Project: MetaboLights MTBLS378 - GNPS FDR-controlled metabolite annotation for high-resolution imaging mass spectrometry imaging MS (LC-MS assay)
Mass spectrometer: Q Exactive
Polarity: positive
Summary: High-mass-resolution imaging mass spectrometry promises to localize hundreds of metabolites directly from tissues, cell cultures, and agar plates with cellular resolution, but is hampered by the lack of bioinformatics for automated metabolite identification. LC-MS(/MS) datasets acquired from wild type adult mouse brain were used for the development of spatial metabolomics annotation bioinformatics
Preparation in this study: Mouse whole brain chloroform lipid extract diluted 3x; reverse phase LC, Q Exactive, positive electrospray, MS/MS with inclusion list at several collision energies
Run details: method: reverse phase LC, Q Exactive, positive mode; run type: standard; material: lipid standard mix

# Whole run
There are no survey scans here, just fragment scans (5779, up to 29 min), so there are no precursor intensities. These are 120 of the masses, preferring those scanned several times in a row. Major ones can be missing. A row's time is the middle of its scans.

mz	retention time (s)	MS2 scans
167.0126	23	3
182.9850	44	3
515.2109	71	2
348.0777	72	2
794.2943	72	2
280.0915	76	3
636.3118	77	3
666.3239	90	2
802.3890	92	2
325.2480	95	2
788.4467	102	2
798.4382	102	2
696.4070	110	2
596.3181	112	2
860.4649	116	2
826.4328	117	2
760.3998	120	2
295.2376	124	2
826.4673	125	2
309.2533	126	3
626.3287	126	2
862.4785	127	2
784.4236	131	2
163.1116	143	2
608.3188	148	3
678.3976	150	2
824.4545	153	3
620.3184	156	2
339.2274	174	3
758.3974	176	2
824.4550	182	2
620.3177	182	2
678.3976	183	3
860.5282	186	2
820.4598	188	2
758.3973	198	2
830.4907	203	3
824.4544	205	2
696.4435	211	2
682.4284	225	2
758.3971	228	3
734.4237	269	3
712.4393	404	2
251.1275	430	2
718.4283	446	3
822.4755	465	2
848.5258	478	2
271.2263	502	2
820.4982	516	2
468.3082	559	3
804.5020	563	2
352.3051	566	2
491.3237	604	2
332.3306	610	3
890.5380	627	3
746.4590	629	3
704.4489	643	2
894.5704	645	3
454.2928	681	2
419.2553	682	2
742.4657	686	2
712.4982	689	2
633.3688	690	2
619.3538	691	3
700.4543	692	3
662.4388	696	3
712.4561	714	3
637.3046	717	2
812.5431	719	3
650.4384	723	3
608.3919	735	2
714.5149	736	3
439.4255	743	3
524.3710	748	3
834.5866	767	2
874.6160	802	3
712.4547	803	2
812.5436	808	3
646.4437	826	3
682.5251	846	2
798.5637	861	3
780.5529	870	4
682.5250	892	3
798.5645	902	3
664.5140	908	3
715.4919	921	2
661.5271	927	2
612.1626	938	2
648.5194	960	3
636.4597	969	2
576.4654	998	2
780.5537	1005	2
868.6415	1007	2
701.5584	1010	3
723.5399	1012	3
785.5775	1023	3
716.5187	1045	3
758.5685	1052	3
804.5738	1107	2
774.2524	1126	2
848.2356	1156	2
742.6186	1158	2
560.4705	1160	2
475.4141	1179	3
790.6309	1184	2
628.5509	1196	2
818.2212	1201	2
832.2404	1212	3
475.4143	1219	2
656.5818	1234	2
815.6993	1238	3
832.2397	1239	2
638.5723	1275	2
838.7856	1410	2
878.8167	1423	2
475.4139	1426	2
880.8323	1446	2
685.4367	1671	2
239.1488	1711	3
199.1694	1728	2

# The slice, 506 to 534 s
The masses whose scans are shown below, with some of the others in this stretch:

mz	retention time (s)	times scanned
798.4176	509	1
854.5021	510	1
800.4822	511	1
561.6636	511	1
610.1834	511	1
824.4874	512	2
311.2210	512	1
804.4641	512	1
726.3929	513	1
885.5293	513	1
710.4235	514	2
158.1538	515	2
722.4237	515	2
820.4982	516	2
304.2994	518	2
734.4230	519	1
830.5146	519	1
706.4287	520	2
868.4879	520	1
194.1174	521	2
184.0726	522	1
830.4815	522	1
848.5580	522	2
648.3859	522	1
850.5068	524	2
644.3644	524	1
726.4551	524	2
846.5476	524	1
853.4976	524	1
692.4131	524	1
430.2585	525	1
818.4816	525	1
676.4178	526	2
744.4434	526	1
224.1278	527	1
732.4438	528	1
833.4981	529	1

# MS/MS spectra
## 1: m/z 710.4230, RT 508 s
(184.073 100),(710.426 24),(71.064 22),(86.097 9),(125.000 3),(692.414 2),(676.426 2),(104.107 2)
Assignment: Tentatively CCCCCOC(=O)CCCCCCC(=O)OCC(COP(=O)([O-])OCC[N+](C)(C)C)OC(=O)CCCCCCC(=O)OCCCCC or a related isomer (C34H64NO12P, [M+H]+). Likely class: Glycerophospholipids.
Assigned peaks: 710.426 = precursor | 86.097 = C5H12N+
Chance of each structure for C34H64NO12P [M+H]+: CCCCCOC(=O)CCCCCCC(=O)OCC(COP(=O)([O-])OCC[N+](C)(C)C)OC(=O)CCCCCCC(=O)OCCCCC: 13% | CCCCCCCCOC(=O)CCCCCCCC(=O)OCC(COP(=O)([O-])OCC[N+](C)(C)C)OC(=O)CCCCCCCC(=O)O (in silico): 3% | not listed: 84%

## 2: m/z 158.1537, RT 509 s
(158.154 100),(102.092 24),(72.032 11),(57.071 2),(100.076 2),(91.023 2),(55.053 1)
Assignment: Likely formula C9H19NO ([M+H]+, ion C9H20NO+).
Assigned peaks: 158.154 = precursor | 102.092 = C5H12NO+ | 100.076 = C5H10NO+ | 57.071 = C4H9+
Chance of each structure for C9H19NO [M+H]+: N,N-dibutylformamide, CCCCN(C=O)CCCC: 20% | not listed: 80%

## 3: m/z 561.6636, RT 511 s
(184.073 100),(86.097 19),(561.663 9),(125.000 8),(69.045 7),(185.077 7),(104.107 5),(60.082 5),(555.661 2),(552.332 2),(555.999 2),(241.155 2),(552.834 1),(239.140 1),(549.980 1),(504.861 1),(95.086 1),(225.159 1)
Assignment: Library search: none. No confident formula. Fragments with one fitting formula: 104.107 C5H14NO+, 86.097 C5H12N+, 69.045 C3H5N2+.

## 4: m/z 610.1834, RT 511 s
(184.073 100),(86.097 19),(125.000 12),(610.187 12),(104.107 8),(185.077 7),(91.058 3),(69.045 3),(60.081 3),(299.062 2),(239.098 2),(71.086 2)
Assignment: Reads as siloxane background ion. A better scan would help confirm this.

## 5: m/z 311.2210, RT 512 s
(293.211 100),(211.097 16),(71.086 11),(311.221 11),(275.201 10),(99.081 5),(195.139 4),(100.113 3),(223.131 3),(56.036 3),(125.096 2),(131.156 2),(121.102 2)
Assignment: The ion is C18H31O4+.

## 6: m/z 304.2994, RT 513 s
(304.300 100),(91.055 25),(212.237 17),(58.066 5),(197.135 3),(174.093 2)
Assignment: Benzododecinium, CCCCCCCCCCCC[N+](C)(C)Cc1ccccc1 or a close isomer (C21H38N, [M]+). Likely class: Benzene and substituted derivatives.
Assigned peaks: 304.300 = precursor | 212.237 = C14H30N+ | 91.055 = C7H7+ | 58.066 = C3H8N+

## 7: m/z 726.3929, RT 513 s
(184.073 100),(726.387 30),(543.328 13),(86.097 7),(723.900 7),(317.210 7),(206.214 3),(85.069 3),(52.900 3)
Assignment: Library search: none. Ranked ion formulas (unconfirmed): C37H57N3NaO10+, score 0.18. Fragments with one fitting formula: 86.097 C5H12N+.

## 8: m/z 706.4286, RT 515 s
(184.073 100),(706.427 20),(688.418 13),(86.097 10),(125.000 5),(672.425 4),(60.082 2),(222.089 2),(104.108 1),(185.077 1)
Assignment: Tentative composition C35H65NO11P+.
Assigned peaks: 706.427 = precursor | 86.097 = C5H12N+

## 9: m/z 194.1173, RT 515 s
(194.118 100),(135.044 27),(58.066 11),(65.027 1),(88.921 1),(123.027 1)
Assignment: Likely formula C11H15NO2 ([M+H]+, ion C11H16NO2+).
Assigned peaks: 194.118 = precursor | 135.044 = C8H7O2+ | 58.066 = C3H8N+
Chance of each structure for C11H15NO2 [M+H]+: 1,3-Benzodioxolylbutanamine, CCC(N)Cc1ccc2c(c1)OCO2: 28% | 3-[[ethyl(methyl)amino]methyl]benzoic acid, CCN(C)Cc1cccc(C(=O)O)c1: 5% | CNC(C)Cc1cccc(C(=O)O)c1 (in silico): 3% | not listed: 64%

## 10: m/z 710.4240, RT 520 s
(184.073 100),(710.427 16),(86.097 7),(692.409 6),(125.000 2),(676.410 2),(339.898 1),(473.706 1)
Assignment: Tentatively CCCCCOC(=O)CCCCCCC(=O)OCC(COP(=O)([O-])OCC[N+](C)(C)C)OC(=O)CCCCCCC(=O)OCCCCC or a related isomer (C34H64NO12P, [M+H]+). Likely class: Glycerophospholipids.
Assigned peaks: 710.427 = precursor | 86.097 = C5H12N+
Chance of each structure for C34H64NO12P [M+H]+: CCCCCOC(=O)CCCCCCC(=O)OCC(COP(=O)([O-])OCC[N+](C)(C)C)OC(=O)CCCCCCC(=O)OCCCCC: 14% | CCCCCCCCOC(=O)CCCCCCCC(=O)OCC(COP(=O)([O-])OCC[N+](C)(C)C)OC(=O)CCCCCCCC(=O)O (in silico): 3% | not listed: 83%

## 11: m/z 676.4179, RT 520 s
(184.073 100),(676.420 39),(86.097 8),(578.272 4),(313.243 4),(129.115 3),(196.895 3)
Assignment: Tentatively the lipid PC 26:3;O2 (C34H62NO10P, [M+H]+).
Assigned peaks: 676.420 = precursor | 86.097 = C5H12N+

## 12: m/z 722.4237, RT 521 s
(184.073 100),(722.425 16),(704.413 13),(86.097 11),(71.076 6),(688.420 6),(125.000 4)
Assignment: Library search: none. Ranked ion formulas (unconfirmed): C35H65NO12P+, score 0.83. The first would be C35H64NO12P as [M+H]+. If C35H65NO12P+: fragment formulas: 704.413 C35H63NO11P+, 86.097 C5H12N+.

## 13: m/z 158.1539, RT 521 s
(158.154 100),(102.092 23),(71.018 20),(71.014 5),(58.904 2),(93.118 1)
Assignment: Likely formula C9H19NO ([M+H]+, ion C9H20NO+).

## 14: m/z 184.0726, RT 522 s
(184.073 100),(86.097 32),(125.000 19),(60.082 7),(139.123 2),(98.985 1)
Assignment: The ion is C5H15NO4P+.
Assigned peaks: 86.097 = C5H12N+ | 60.082 = C3H10N+
Chance of each structure for C5H14NO4P [M]+: Phosphocholine, C[N+](C)(C)CCOP(=O)([O-])O: 48% | not listed: 52%

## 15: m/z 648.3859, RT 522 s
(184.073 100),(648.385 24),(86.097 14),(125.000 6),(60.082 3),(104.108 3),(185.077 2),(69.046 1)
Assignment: Likely formula C32H58NO10P ([M+H]+, ion C32H59NO10P+). Likely class: Glycerophospholipids.
Assigned peaks: 648.385 = precursor | 86.097 = C5H12N+

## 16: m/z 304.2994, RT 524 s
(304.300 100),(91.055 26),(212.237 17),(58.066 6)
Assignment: Benzododecinium, CCCCCCCCCCCC[N+](C)(C)Cc1ccccc1 or a close isomer (C21H38N, [M]+). Likely class: Benzene and substituted derivatives.
Assigned peaks: 304.300 = precursor | 212.237 = C14H30N+ | 91.055 = C7H7+ | 58.066 = C3H8N+

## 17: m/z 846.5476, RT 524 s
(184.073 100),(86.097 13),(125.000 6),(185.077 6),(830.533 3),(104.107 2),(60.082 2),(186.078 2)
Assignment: Tentatively the lipid PC 36:4;O4 (C44H80NO12P, [M+H]+).
Assigned peaks: 86.097 = C5H12N+

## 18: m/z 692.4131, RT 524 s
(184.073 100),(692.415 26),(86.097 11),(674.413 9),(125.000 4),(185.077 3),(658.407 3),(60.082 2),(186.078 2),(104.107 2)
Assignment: Likely formula C34H62NO11P ([M+H]+, ion C34H63NO11P+). Likely class: Glycerophospholipids.
Assigned peaks: 692.415 = precursor | 86.097 = C5H12N+

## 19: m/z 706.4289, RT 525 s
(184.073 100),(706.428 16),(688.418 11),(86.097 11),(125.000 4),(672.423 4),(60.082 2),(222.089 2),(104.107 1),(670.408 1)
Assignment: Tentative composition C35H65NO11P+.
Assigned peaks: 706.428 = precursor | 86.097 = C5H12N+

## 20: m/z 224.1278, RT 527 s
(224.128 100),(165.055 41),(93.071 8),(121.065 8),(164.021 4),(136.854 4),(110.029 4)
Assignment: The ion is C12H18NO3+.
Assigned peaks: 224.128 = precursor | 165.055 = C9H9O3+ | 121.065 = C8H9O+ | 93.071 = C7H9+

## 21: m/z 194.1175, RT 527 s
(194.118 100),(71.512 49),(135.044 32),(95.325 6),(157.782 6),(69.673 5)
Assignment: The ion is C11H16NO2+. A better scan would help confirm this.

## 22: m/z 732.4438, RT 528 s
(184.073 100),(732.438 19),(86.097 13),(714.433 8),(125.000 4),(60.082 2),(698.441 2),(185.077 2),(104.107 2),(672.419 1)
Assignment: Tentative composition C37H67NO11P+.
Assigned peaks: 86.097 = C5H12N+

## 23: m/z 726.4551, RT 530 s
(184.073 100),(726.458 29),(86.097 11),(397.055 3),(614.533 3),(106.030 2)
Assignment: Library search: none. Ranked ion formulas (unconfirmed): C40H65NNaO9+, score 0.28. Fragments with one fitting formula: 86.097 C5H12N+.

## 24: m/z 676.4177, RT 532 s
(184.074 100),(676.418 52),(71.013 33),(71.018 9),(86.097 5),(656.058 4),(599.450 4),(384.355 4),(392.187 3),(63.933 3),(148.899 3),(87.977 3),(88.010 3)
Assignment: Tentative composition C34H63NO10P+. Likely class: Glycerophospholipids.
Assigned peaks: 676.418 = precursor | 86.097 = C5H12N+ | 71.013 = C3H3O2+

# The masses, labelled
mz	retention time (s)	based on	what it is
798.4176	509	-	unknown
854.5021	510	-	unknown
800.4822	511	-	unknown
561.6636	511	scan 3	unknown
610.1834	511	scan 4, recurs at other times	probably a siloxane background ion (perhaps background, or a peak's tail)
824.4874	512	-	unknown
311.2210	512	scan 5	probably C18H31O4+
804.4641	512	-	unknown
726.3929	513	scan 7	unknown
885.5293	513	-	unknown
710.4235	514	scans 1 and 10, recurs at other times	tentatively CCCCCOC(=O)CCCCCCC(=O)OCC(COP(=O)([O-])OCC[N+](C)(C)C)OC(=O)CCCCCCC(=O)OCCCCC or an isomer, C34H64NO12P [M+H]+ (perhaps background, or a peak's tail)
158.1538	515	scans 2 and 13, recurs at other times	probably C9H19NO [M+H]+ (perhaps background, or a peak's tail)
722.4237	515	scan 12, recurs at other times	unknown (perhaps background, or a peak's tail)
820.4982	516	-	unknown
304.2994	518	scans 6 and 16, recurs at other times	Benzododecinium or an isomer, C21H38N [M]+, usually a lab contaminant (perhaps background, or a peak's tail)
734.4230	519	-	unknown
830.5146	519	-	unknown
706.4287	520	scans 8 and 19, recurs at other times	tentatively C35H65NO11P+ (perhaps background, or a peak's tail)
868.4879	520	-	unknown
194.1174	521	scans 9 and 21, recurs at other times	probably C11H15NO2 [M+H]+ (perhaps background, or a peak's tail)
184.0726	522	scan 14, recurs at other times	C5H15NO4P+ (perhaps background, or a peak's tail)
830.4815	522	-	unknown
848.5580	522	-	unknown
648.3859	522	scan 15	probably C32H58NO10P [M+H]+
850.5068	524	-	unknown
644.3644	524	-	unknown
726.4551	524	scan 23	unknown
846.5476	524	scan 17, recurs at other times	tentatively PC 36:4;O4, C44H80NO12P [M+H]+ (perhaps background, or a peak's tail)
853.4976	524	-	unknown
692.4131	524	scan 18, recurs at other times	probably C34H62NO11P [M+H]+ (perhaps background, or a peak's tail)
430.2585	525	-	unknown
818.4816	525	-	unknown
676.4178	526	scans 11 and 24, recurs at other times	tentatively PC 26:3;O2, C34H62NO10P [M+H]+ (perhaps background, or a peak's tail)
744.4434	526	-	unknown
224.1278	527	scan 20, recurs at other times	C12H18NO3+ (perhaps background, or a peak's tail)
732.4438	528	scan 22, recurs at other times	tentatively C37H67NO11P+ (perhaps background, or a peak's tail)
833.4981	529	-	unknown